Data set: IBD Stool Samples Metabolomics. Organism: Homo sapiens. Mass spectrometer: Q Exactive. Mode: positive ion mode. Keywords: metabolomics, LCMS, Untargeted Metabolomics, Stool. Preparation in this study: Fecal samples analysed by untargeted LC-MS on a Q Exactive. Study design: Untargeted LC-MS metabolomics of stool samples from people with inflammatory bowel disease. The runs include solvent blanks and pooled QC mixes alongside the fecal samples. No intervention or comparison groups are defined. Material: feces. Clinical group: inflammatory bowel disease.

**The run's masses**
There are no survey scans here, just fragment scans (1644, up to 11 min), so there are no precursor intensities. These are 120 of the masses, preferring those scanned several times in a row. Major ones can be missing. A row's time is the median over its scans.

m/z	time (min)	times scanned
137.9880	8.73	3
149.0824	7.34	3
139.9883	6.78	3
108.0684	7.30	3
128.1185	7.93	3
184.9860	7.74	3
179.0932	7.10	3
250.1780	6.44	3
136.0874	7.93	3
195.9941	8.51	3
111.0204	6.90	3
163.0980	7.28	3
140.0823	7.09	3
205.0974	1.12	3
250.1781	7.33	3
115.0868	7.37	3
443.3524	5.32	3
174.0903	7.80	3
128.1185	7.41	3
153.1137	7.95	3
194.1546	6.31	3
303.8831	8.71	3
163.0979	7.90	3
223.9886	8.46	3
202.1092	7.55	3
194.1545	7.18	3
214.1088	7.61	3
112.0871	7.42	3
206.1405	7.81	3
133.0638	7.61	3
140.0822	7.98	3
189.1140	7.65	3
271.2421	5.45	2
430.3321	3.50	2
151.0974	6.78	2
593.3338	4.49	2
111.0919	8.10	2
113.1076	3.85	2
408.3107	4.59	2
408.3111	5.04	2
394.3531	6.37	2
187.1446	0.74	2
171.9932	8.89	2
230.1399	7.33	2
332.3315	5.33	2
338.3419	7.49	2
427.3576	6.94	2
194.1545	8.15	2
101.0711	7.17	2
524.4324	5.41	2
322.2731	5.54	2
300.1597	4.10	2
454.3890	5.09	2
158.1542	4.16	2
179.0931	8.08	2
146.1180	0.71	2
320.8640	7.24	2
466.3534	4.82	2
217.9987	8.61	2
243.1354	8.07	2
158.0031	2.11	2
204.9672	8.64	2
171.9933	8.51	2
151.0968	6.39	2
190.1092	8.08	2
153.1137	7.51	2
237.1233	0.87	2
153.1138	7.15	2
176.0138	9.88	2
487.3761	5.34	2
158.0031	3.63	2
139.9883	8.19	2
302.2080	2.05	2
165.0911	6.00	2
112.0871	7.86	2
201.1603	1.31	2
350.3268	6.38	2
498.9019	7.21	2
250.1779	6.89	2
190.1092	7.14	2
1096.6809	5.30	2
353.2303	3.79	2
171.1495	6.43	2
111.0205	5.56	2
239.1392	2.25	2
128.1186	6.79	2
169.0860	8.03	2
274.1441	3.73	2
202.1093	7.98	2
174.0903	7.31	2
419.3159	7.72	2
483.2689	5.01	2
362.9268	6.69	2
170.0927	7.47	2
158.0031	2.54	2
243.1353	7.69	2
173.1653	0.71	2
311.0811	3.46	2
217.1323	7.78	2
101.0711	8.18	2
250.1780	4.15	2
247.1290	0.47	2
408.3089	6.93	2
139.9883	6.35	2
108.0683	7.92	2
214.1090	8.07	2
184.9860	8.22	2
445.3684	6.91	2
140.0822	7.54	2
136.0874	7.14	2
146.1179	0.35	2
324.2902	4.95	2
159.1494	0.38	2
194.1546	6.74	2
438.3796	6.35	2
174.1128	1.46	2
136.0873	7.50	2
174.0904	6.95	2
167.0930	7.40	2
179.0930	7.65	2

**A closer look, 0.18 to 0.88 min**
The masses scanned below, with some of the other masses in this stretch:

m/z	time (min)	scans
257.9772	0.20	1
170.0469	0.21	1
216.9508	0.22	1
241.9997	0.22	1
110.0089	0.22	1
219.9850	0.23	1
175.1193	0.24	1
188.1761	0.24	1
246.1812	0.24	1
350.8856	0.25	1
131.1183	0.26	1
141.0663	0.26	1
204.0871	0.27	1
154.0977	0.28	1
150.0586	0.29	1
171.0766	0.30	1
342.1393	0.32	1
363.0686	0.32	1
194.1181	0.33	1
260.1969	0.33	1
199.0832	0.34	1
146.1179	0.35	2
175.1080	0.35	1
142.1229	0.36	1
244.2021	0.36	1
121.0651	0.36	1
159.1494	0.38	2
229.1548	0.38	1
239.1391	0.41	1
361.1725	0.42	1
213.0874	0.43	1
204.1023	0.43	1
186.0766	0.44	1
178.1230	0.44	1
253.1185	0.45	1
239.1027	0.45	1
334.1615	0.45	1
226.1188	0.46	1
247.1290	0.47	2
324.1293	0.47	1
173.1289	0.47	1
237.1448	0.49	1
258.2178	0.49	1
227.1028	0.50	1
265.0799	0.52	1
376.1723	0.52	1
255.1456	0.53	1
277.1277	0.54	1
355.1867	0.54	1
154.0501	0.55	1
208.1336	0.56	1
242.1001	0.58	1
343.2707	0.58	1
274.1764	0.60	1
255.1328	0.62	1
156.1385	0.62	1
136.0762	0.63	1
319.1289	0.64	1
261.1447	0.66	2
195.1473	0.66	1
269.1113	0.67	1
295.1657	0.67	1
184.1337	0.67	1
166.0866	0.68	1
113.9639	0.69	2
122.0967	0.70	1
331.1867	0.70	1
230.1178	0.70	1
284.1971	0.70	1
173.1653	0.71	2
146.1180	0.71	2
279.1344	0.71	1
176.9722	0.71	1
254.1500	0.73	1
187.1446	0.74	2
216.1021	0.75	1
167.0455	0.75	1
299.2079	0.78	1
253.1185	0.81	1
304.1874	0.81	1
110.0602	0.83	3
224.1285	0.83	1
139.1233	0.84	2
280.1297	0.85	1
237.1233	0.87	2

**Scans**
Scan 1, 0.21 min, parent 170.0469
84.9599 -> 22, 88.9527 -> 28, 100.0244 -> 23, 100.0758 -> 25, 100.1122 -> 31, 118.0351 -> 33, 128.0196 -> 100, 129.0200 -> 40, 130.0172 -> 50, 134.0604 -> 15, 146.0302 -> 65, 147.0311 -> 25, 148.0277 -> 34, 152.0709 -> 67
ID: No confident match or formula.

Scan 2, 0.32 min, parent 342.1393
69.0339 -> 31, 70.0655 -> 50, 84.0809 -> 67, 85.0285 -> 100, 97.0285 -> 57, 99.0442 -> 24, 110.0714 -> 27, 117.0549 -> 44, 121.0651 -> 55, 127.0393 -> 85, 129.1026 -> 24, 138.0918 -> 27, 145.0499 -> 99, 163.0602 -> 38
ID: Composition C12H24NO10+; not identified further. Estimated probability 1.00.
Peaks:
  163.0602: C6H11O5+
  145.0499: C6H9O4+
  127.0393: C6H7O3+
  121.0651: C8H9O+
  117.0549: C5H9O3+
  99.0442: C5H7O2+
  97.0285: C5H5O2+
  85.0285: C4H5O2+
  69.0339: C4H5O+

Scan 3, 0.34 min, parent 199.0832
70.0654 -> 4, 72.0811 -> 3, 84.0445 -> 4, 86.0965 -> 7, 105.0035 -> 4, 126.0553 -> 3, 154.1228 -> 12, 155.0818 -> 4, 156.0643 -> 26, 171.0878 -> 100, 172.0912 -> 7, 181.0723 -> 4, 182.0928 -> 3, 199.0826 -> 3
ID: Likely formula C7H10N4O3 ([M+H]+, ion C7H11N4O3+). Estimated probability 0.98.
Peaks:
  199.0826: precursor
  181.0723: C7H9N4O2+ (loss of H2O)
  171.0878: C6H11N4O2+ (loss of CO)
  156.0643: C5H8N4O2+•

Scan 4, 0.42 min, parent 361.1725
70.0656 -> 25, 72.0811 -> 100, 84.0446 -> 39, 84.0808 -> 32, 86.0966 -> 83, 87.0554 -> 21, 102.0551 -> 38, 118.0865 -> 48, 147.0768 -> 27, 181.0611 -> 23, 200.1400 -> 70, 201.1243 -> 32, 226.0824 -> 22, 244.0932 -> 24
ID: Likely formula C14H24N4O7 ([M+H]+, ion C14H25N4O7+). Estimated probability 0.97.
Peaks:
  244.0932: C9H14N3O5+
  226.0824: C9H12N3O4+
  201.1243: C9H17N2O3+
  200.1400: C9H18N3O2+
  181.0611: C8H9N2O3+
  147.0768: C5H11N2O3+
  118.0865: C5H12NO2+
  102.0551: C4H8NO2+
  87.0554: C3H7N2O+
  86.0966: C5H12N+
  84.0808: C5H10N+
  84.0446: C4H6NO+
  72.0811: C4H10N+
  70.0656: C4H8N+

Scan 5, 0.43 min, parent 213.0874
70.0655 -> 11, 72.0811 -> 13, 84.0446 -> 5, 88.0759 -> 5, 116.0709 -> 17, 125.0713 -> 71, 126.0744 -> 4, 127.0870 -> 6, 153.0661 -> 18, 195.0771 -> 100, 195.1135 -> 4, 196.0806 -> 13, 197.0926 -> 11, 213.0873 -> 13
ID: Likely formula C9H12N2O4 ([M+H]+, ion C9H13N2O4+). Estimated probability 0.91.
Candidates for C9H12N2O4 [M+H]+, with the chance of each:
  O=C(O)CC1NC(=O)C2CCCN2C1=O: 0.13
  other: 0.87
Peaks:
  213.0873: precursor
  195.0771: C9H11N2O3+ (loss of H2O)
  153.0661: C7H9N2O2+ (loss of C2H4O2)
  127.0870: C6H11N2O+ (loss of C3H2O3)
  125.0713: C6H9N2O+ (loss of C3H4O3)
  116.0709: C5H10NO2+ (loss of C4H3NO2)
  88.0759: C4H10NO+
  84.0446: C4H6NO+
  72.0811: C4H10N+
  70.0655: C4H8N+

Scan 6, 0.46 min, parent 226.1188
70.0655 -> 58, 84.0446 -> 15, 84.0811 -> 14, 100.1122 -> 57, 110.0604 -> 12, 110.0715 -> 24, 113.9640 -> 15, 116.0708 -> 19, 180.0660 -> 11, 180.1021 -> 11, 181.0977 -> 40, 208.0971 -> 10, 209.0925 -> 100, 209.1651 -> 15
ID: Likely formula C10H15N3O3 ([M+H]+, ion C10H16N3O3+). Estimated probability 0.86. Likely class: Carboxylic acids and derivatives.
Peaks:
  209.0925: C10H13N2O3+ (loss of NH3)
  181.0977: C9H13N2O2+ (loss of CH3NO)
  180.0660: C9H10NO3+ (loss of CH6N2)
  116.0708: C5H10NO2+
  110.0715: C5H8N3+
  110.0604: C6H8NO+
  100.1122: C6H14N+
  84.0811: C5H10N+
  84.0446: C4H6NO+
  70.0655: C4H8N+

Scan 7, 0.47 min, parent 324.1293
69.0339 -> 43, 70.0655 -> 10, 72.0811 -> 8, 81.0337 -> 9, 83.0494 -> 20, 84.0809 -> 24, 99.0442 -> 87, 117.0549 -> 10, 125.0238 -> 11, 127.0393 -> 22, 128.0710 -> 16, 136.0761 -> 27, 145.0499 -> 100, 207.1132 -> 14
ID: Composition C12H22NO9+; not identified further. Estimated probability 0.93.
Peaks:
  145.0499: C6H9O4+
  127.0393: C6H7O3+
  125.0238: C6H5O3+
  117.0549: C5H9O3+
  99.0442: C5H7O2+
  83.0494: C5H7O+
  81.0337: C5H5O+
  69.0339: C4H5O+

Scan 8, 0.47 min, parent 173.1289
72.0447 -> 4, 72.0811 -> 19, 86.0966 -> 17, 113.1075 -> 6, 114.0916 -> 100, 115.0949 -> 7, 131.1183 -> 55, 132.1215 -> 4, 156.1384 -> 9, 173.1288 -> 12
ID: Composition C8H17N2O2+; not identified further. Estimated probability 1.00. Likely class: Carboxylic acids and derivatives. May be an in-source fragment.
Peaks:
  173.1288: precursor
  131.1183: C6H15N2O+ (loss of C2H2O)
  114.0916: C6H12NO+ (loss of C2H5NO)
  113.1075: C6H13N2+ (loss of C2H4O2)
  86.0966: C5H12N+ (loss of C3H5NO2)
  72.0811: C4H10N+

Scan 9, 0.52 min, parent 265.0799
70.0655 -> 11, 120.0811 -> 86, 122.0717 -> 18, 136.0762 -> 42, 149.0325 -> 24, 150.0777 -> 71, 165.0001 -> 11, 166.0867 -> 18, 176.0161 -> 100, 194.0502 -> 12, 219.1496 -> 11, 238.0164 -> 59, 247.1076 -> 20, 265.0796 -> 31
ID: Composition C10H14N2NaO5+; not identified further.

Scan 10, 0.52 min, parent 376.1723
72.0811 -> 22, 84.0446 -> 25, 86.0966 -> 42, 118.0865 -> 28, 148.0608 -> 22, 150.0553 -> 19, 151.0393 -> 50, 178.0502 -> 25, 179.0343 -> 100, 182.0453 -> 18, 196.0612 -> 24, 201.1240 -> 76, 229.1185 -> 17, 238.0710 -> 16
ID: Likely formula C15H25N3O8 ([M+H]+, ion C15H26N3O8+). A better scan would help confirm this. Estimated probability 0.89.
Peaks:
  229.1185: C10H17N2O4+
  201.1240: C9H17N2O3+
  196.0612: C9H10NO4+
  182.0453: C8H8NO4+
  179.0343: C9H7O4+
  178.0502: C9H8NO3+
  151.0393: C8H7O3+
  150.0553: C8H8NO2+
  148.0608: C5H10NO4+
  118.0865: C5H12NO2+
  86.0966: C5H12N+
  84.0446: C4H6NO+
  72.0811: C4H10N+

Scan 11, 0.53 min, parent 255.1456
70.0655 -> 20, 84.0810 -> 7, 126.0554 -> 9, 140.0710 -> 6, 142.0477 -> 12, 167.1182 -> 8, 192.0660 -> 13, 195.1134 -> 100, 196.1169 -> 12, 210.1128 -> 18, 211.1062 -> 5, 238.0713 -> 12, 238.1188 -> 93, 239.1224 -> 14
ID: Composition C11H19N4O3+; not identified further. Estimated probability 0.96.
Peaks:
  238.1188: C11H16N3O3+ (loss of NH3)
  195.1134: C10H15N2O2+ (loss of CH4N2O)
  167.1182: C9H15N2O+ (loss of C2H4N2O2)
  140.0710: C7H10NO2+
  126.0554: C6H8NO2+
  84.0810: C5H10N+
  70.0655: C4H8N+

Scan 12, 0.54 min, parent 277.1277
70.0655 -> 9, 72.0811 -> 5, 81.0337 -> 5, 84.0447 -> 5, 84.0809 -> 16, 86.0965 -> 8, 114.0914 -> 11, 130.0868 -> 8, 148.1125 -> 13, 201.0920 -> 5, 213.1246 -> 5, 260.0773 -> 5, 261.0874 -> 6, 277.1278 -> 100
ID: Composition C11H18N4NaO3+; not identified further. Another ion of the same compound would help confirm this. Estimated probability 0.94.
Peaks:
  277.1278: precursor
  213.1246: C10H17N2O3+ (loss of CHN2Na)
  148.1125: C10H14N+
  130.0868: C6H12NO2+
  114.0914: C6H12NO+
  86.0965: C5H12N+
  84.0809: C5H10N+
  84.0447: C4H6NO+
  81.0337: C5H5O+
  72.0811: C4H10N+
  70.0655: C4H8N+

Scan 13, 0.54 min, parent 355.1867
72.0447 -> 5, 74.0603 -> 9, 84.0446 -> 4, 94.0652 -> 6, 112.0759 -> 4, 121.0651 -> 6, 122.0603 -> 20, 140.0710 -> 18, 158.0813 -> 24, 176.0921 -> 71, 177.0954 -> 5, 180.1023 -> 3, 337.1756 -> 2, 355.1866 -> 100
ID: Likely formula C17H26N2O6 ([M+H]+, ion C17H27N2O6+). Estimated probability 0.99.
Peaks:
  355.1866: precursor
  180.1023: C10H14NO2+
  176.0921: C7H14NO4+
  158.0813: C7H12NO3+
  140.0710: C7H10NO2+
  122.0603: C7H8NO+
  121.0651: C8H9O+
  112.0759: C6H10NO+
  94.0652: C6H8N+
  84.0446: C4H6NO+
  74.0603: C3H8NO+
  72.0447: C3H6NO+

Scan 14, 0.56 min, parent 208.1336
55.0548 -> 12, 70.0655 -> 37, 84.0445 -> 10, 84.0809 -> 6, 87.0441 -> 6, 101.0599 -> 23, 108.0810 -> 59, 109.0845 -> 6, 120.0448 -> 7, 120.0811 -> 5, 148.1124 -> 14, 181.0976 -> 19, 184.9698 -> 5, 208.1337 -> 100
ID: Composition C12H18NO2+; not identified further. Estimated probability 0.97.
Peaks:
  208.1337: precursor
  148.1124: C10H14N+ (loss of C2H4O2)
  120.0811: C8H10N+ (loss of C4H8O2)
  120.0448: C7H6NO+ (loss of C5H12O)
  108.0810: C7H10N+
  101.0599: C5H9O2+
  87.0441: C4H7O2+
  84.0809: C5H10N+
  84.0445: C4H6NO+
  70.0655: C4H8N+
  55.0548: C4H7+

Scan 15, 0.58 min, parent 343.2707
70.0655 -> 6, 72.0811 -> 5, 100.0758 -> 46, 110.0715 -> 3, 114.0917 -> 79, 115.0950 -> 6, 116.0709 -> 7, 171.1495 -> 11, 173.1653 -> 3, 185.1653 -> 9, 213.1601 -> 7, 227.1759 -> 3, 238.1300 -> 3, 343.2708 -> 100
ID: Likely formula C17H34N4O3 ([M+H]+, ion C17H35N4O3+). Estimated probability 0.73.
Peaks:
  343.2708: precursor
  213.1601: C11H21N2O2+
  185.1653: C10H21N2O+
  173.1653: C9H21N2O+
  171.1495: C9H19N2O+
  116.0709: C5H10NO2+
  114.0917: C6H12NO+
  110.0715: C5H8N3+
  100.0758: C5H10NO+
  72.0811: C4H10N+
  70.0655: C4H8N+

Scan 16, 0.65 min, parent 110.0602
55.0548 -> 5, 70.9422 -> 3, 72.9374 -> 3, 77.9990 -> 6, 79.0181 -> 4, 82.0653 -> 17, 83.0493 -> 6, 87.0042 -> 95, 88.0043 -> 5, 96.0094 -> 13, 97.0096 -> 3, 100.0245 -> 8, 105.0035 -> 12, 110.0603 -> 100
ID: Best ion formula, uncertain: C6H8NO+. A better scan would help confirm this. Some main peaks are unassigned, so the spectrum may be mixed.

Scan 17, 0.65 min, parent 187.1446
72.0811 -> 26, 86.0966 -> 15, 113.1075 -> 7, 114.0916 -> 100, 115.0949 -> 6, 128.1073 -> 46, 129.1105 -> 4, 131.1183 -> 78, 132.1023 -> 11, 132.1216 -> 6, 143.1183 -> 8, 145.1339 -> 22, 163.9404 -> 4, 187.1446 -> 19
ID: Likely formula C9H18N2O2 ([M+H]+, ion C9H19N2O2+). Estimated probability 1.00. Likely class: Carboxylic acids and derivatives.
Candidates for C9H18N2O2 [M+H]+, with the chance of each:
  N-(4-acetamidobutyl)propanamide, CCC(=O)NCCCCNC(C)=O (in silico): 0.23
  other: 0.77
Peaks:
  187.1446: precursor
  145.1339: C7H17N2O+ (loss of C2H2O)
  143.1183: C7H15N2O+ (loss of C2H4O)
  132.1023: C6H14NO2+ (loss of C3H5N)
  131.1183: C6H15N2O+ (loss of C3H4O)
  128.1073: C7H14NO+ (loss of C2H5NO)
  114.0916: C6H12NO+ (loss of C3H7NO)
  113.1075: C6H13N2+ (loss of C3H6O2)
  86.0966: C5H12N+
  72.0811: C4H10N+

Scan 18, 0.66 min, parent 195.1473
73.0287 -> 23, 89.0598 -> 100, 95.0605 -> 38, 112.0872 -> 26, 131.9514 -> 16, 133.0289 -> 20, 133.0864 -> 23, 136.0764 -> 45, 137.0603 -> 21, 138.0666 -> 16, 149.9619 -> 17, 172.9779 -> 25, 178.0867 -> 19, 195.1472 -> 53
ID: Best ion formula, uncertain: C9H20N2NaO+. Another ion of the same compound would help confirm this. Some main peaks are unassigned, so the spectrum may be mixed.

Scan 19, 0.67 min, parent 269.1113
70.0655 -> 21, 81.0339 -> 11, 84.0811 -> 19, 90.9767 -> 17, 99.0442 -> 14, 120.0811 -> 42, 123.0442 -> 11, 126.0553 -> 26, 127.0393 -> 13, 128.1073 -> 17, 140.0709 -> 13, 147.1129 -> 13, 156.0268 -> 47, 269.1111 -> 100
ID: Likely formula C10H18N2O5 ([M+Na]+, ion C10H18N2NaO5+). A better scan would help confirm this. Estimated probability 0.84.
Peaks:
  269.1111: precursor
  156.0268: C4H7NNaO4+
  147.1129: C6H15N2O2+
  140.0709: C7H10NO2+
  128.1073: C7H14NO+
  127.0393: C6H7O3+
  126.0553: C6H8NO2+
  123.0442: C7H7O2+
  120.0811: C8H10N+
  99.0442: C5H7O2+
  84.0811: C5H10N+
  81.0339: C5H5O+
  70.0655: C4H8N+

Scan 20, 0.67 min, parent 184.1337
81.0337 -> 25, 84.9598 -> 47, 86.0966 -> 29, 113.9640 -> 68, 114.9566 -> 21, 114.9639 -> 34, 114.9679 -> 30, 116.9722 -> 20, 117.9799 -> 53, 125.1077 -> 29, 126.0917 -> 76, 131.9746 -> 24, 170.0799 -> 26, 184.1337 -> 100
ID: Best ion formula, uncertain: C10H18NO2+. Another ion of the same compound would help confirm this. Some main peaks are unassigned, so the spectrum may be mixed.

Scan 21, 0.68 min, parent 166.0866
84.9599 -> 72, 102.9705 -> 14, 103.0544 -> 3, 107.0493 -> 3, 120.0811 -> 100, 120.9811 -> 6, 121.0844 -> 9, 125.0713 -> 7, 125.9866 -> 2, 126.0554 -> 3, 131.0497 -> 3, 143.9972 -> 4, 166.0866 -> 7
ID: [M+H]+ of C9H11NO2, probably Phenylalanine, NC(Cc1ccccc1)C(=O)O. Estimated probability 0.82.
Candidates for C9H11NO2 [M+H]+, with the chance of each:
  Phenylalanine, NC(Cc1ccccc1)C(=O)O: 0.82
  other: 0.18
Peaks:
  166.0866: precursor
  120.0811: C8H10N+ phenylalanine immonium

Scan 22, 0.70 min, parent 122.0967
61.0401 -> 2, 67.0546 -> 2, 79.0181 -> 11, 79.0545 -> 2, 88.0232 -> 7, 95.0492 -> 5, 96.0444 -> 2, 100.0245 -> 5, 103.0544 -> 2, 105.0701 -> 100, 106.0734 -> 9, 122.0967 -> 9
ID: Composition C8H12N+; not identified further. Estimated probability 1.00. Likely class: Benzene and substituted derivatives.
Peaks:
  122.0967: precursor
  105.0701: C8H9+ (loss of NH3)

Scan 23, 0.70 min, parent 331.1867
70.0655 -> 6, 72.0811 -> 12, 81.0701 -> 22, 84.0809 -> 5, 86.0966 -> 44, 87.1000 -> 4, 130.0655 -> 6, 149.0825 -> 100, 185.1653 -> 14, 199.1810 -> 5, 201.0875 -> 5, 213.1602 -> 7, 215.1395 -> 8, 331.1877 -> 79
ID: Best ion formula, uncertain: C15H27N2O6+. Another ion of the same compound would help confirm this.

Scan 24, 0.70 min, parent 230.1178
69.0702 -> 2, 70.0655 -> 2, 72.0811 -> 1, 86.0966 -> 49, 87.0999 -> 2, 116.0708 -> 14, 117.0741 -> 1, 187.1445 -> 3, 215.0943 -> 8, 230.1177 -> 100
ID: Likely formula C14H15NO2 ([M+H]+, ion C14H16NO2+).

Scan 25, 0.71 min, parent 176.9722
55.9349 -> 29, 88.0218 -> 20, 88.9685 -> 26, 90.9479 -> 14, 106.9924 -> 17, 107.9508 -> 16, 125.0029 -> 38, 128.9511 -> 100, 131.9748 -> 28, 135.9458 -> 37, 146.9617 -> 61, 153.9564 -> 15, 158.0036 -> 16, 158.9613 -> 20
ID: Reads as inorganic or metal-containing ion. Estimated probability 0.80.

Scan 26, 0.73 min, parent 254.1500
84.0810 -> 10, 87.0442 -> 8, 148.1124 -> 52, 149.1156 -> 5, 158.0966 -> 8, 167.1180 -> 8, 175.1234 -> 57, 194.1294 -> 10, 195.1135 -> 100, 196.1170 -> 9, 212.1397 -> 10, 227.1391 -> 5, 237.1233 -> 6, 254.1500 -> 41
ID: Best ion formula, uncertain: C12H20N3O3+. Estimated probability 0.72.
Peaks:
  254.1500: precursor
  237.1233: C12H17N2O3+ (loss of NH3)
  227.1391: C11H19N2O3+ (loss of HCN)
  212.1397: C10H18N3O2+ (loss of C2H2O)
  195.1135: C10H15N2O2+ (loss of C2H5NO)
  194.1294: C10H16N3O+ (loss of C2H4O2)
  175.1234: C11H15N2+ (loss of CH5NO3)
  167.1180: C9H15N2O+ (loss of C3H5NO2)
  158.0966: C11H12N+
  148.1124: C10H14N+
  87.0442: C4H7O2+
  84.0810: C5H10N+

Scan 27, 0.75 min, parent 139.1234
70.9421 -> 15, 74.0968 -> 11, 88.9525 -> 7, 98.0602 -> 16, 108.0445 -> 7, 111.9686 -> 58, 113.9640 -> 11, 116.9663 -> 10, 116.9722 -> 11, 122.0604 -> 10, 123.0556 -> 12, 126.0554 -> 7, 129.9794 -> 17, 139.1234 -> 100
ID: Best ion formula, uncertain: C8H15N2+. The call may need more than this one scan. Some main peaks are unassigned, so the spectrum may be mixed.

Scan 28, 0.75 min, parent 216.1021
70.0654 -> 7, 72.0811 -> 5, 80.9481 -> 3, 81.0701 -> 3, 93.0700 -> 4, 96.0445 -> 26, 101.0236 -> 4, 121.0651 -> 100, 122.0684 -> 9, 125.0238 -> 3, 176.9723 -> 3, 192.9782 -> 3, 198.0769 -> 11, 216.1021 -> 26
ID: Likely formula C13H13NO2 ([M+H]+, ion C13H14NO2+). Estimated probability 0.75.
Candidates for C13H14NO2 [M]+, with the chance of each:
  Oc1ccc(CC[n+]2cccc(O)c2)cc1 (in silico): 0.19
  other: 0.81
Peaks:
  216.1021: precursor
  121.0651: C8H9O+ (loss of C5H5NO)
  96.0445: C5H6NO+
  93.0700: C7H9+
  70.0654: C4H8N+

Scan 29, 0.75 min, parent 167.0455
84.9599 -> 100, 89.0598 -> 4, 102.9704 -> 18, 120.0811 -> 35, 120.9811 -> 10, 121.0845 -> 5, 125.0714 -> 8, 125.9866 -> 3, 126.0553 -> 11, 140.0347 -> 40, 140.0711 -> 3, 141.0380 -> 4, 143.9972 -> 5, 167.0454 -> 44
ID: Likely formula C7H6N2O3 ([M+H]+, ion C7H7N2O3+). Some main peaks are unassigned, so the spectrum may be mixed.

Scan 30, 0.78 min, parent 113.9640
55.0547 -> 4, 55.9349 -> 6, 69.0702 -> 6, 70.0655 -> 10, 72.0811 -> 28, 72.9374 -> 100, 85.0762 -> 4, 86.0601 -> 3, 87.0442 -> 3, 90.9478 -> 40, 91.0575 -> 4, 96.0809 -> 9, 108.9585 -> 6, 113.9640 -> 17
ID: Likely iron adduct ion: FeC2H4NO+. Estimated probability 0.97.

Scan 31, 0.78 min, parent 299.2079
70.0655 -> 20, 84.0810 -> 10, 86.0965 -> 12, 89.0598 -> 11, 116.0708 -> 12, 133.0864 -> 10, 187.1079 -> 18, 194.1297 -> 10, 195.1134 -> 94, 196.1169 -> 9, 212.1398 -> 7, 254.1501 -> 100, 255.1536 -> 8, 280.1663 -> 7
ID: Best ion formula, uncertain: C14H27N4O3+. Estimated probability 0.70.
Peaks:
  254.1501: C12H20N3O3+ (loss of C2H7N)
  212.1398: C10H18N3O2+ (loss of C4H9NO)
  195.1134: C10H15N2O2+
  194.1297: C10H16N3O+
  187.1079: C8H15N2O3+
  116.0708: C5H10NO2+
  86.0965: C5H12N+
  84.0810: C5H10N+
  70.0655: C4H8N+

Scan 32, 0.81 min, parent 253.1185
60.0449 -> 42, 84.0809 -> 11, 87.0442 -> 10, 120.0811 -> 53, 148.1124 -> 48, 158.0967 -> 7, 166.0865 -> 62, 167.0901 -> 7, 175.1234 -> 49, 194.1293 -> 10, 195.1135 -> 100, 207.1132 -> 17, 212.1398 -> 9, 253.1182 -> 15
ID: Likely Ser-phe, NC(CO)C(=O)NC(Cc1ccccc1)C(=O)O or a close isomer (C12H16N2O4, [M+H]+). Estimated probability 0.77. Likely class: Carboxylic acids and derivatives.
Peaks:
  253.1182: precursor
  207.1132: C11H15N2O2+ (loss of CH2O2)
  195.1135: C10H15N2O2+ (loss of C2H2O2)
  175.1234: C11H15N2+ (loss of CH2O4)
  166.0865: C9H12NO2+ (loss of C3H5NO2)
  158.0967: C11H12N+ (loss of CH5NO4)
  148.1124: C10H14N+
  120.0811: C8H10N+
  87.0442: C4H7O2+
  84.0809: C5H10N+
  60.0449: C2H6NO+

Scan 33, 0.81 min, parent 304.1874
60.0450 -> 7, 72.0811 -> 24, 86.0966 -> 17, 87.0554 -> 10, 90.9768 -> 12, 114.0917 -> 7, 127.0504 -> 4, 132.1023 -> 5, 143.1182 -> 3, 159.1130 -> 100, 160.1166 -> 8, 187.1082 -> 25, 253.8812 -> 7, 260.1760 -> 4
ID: [M+H]+ of C13H25N3O5; a weak lead is Ser-Val-Val, CC(C)C(NC(=O)C(NC(=O)C(N)CO)C(C)C)C(=O)O or something close to it. Estimated probability 0.63.
Peaks:
  187.1082: C8H15N2O3+
  159.1130: C7H15N2O2+
  132.1023: C6H14NO2+
  114.0917: C6H12NO+
  87.0554: C3H7N2O+
  86.0966: C5H12N+
  72.0811: C4H10N+
  60.0450: C2H6NO+

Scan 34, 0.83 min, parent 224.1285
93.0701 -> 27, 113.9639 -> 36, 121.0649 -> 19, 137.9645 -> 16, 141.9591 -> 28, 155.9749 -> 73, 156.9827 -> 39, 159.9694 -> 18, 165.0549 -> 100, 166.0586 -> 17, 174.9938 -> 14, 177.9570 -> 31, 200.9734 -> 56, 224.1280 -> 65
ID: Best ion formula, uncertain: C12H18NO3+. Some main peaks are unassigned, so the spectrum may be mixed.

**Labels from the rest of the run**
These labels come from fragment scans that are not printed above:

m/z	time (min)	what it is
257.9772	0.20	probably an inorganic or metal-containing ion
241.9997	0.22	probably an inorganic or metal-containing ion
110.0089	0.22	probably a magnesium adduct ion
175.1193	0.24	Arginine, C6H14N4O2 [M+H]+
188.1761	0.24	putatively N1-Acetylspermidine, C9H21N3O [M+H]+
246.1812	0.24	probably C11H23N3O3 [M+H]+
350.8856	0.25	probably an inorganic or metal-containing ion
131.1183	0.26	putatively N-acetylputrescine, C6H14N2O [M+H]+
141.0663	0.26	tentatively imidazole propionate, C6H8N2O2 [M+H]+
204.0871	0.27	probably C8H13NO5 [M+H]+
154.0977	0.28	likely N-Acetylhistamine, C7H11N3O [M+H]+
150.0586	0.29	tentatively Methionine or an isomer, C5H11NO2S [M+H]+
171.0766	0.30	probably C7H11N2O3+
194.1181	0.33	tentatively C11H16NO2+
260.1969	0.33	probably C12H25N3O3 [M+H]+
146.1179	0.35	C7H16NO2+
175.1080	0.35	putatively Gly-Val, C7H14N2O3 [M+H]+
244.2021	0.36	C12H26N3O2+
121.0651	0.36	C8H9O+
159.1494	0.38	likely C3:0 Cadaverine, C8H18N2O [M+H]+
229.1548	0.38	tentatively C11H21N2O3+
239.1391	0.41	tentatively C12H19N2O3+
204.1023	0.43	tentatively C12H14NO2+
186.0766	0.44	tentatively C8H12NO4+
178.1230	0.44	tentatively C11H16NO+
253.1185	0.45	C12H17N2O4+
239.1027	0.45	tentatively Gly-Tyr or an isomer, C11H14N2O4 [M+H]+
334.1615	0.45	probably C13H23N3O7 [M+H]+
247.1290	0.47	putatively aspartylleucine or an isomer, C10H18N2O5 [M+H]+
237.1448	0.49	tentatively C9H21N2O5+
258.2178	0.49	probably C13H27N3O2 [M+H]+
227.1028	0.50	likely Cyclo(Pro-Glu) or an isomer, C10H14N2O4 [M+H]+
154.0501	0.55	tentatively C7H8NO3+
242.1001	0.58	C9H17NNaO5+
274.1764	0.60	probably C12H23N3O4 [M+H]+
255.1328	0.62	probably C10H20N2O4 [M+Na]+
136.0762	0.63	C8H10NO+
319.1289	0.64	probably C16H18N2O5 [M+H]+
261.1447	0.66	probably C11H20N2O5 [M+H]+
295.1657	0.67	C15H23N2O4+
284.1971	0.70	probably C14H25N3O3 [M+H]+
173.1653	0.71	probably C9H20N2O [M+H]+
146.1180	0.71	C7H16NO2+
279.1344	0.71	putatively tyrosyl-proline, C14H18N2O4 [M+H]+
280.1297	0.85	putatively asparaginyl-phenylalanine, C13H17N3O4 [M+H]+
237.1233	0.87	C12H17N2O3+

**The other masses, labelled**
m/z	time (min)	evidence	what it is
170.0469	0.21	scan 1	unknown
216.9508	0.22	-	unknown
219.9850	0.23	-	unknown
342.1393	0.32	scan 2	C12H24NO10+
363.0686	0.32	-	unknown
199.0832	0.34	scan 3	probably C7H10N4O3 [M+H]+
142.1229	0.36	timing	probably [M+H-NH3]+ of the molecule that gives 159.1494 (likely C3:0 Cadaverine)
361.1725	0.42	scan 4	probably C14H24N4O7 [M+H]+
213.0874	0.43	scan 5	probably C9H12N2O4 [M+H]+
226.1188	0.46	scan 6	probably C10H15N3O3 [M+H]+
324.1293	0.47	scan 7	C12H22NO9+
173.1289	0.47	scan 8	C8H17N2O2+
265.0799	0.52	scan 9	probably C10H14N2NaO5+
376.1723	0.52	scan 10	probably C15H25N3O8 [M+H]+
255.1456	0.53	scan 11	C11H19N4O3+
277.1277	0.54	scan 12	probably C11H18N4NaO3+
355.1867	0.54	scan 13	probably C17H26N2O6 [M+H]+
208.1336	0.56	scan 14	C12H18NO2+
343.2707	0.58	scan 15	probably C17H34N4O3 [M+H]+
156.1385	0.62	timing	probably [M+H-NH3]+ of the molecule that gives 173.1653 (C9H20N2O)
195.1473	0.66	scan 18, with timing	probably [M+Na]+ of the molecule that gives 173.1653 (C9H20N2O)
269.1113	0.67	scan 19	probably C10H18N2O5 [M+Na]+
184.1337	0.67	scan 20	tentatively C10H18NO2+ (the spectrum may be mixed)
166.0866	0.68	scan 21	likely Phenylalanine, C9H11NO2 [M+H]+
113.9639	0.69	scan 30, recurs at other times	probably an iron adduct ion (perhaps background, or a peak's tail)
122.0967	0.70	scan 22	C8H12N+
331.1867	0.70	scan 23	tentatively C15H27N2O6+
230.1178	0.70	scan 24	probably C14H15NO2 [M+H]+
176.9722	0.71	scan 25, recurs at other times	probably an inorganic or metal-containing ion (perhaps background, or a peak's tail)
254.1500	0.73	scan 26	tentatively C12H20N3O3+
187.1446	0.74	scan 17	probably C9H18N2O2 [M+H]+
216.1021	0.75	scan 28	probably C13H13NO2 [M+H]+
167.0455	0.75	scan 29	probably C7H6N2O3 [M+H]+ (the spectrum may be mixed)
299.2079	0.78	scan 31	tentatively C14H27N4O3+
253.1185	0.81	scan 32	likely Ser-phe or an isomer, C12H16N2O4 [M+H]+
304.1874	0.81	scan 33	tentatively Ser-Val-Val or an isomer, C13H25N3O5 [M+H]+
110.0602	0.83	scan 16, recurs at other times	tentatively C6H8NO+ (the spectrum may be mixed) (perhaps background, or a peak's tail)
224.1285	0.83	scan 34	tentatively C12H18NO3+ (the spectrum may be mixed)
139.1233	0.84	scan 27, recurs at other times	tentatively C8H15N2+ (the spectrum may be mixed) (perhaps background, or a peak's tail)

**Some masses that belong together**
- At 0.38 min, 2 masses probably come from one molecule, likely C3:0 Cadaverine (C8H18N2O): 159.1494 [M+H]+ and 142.1229 [M+H-NH3]+.
- At 0.71 min, 3 masses probably come from one molecule, C9H20N2O: 173.1653 [M+H]+, 195.1473 [M+Na]+ and 156.1385 [M+H-NH3]+.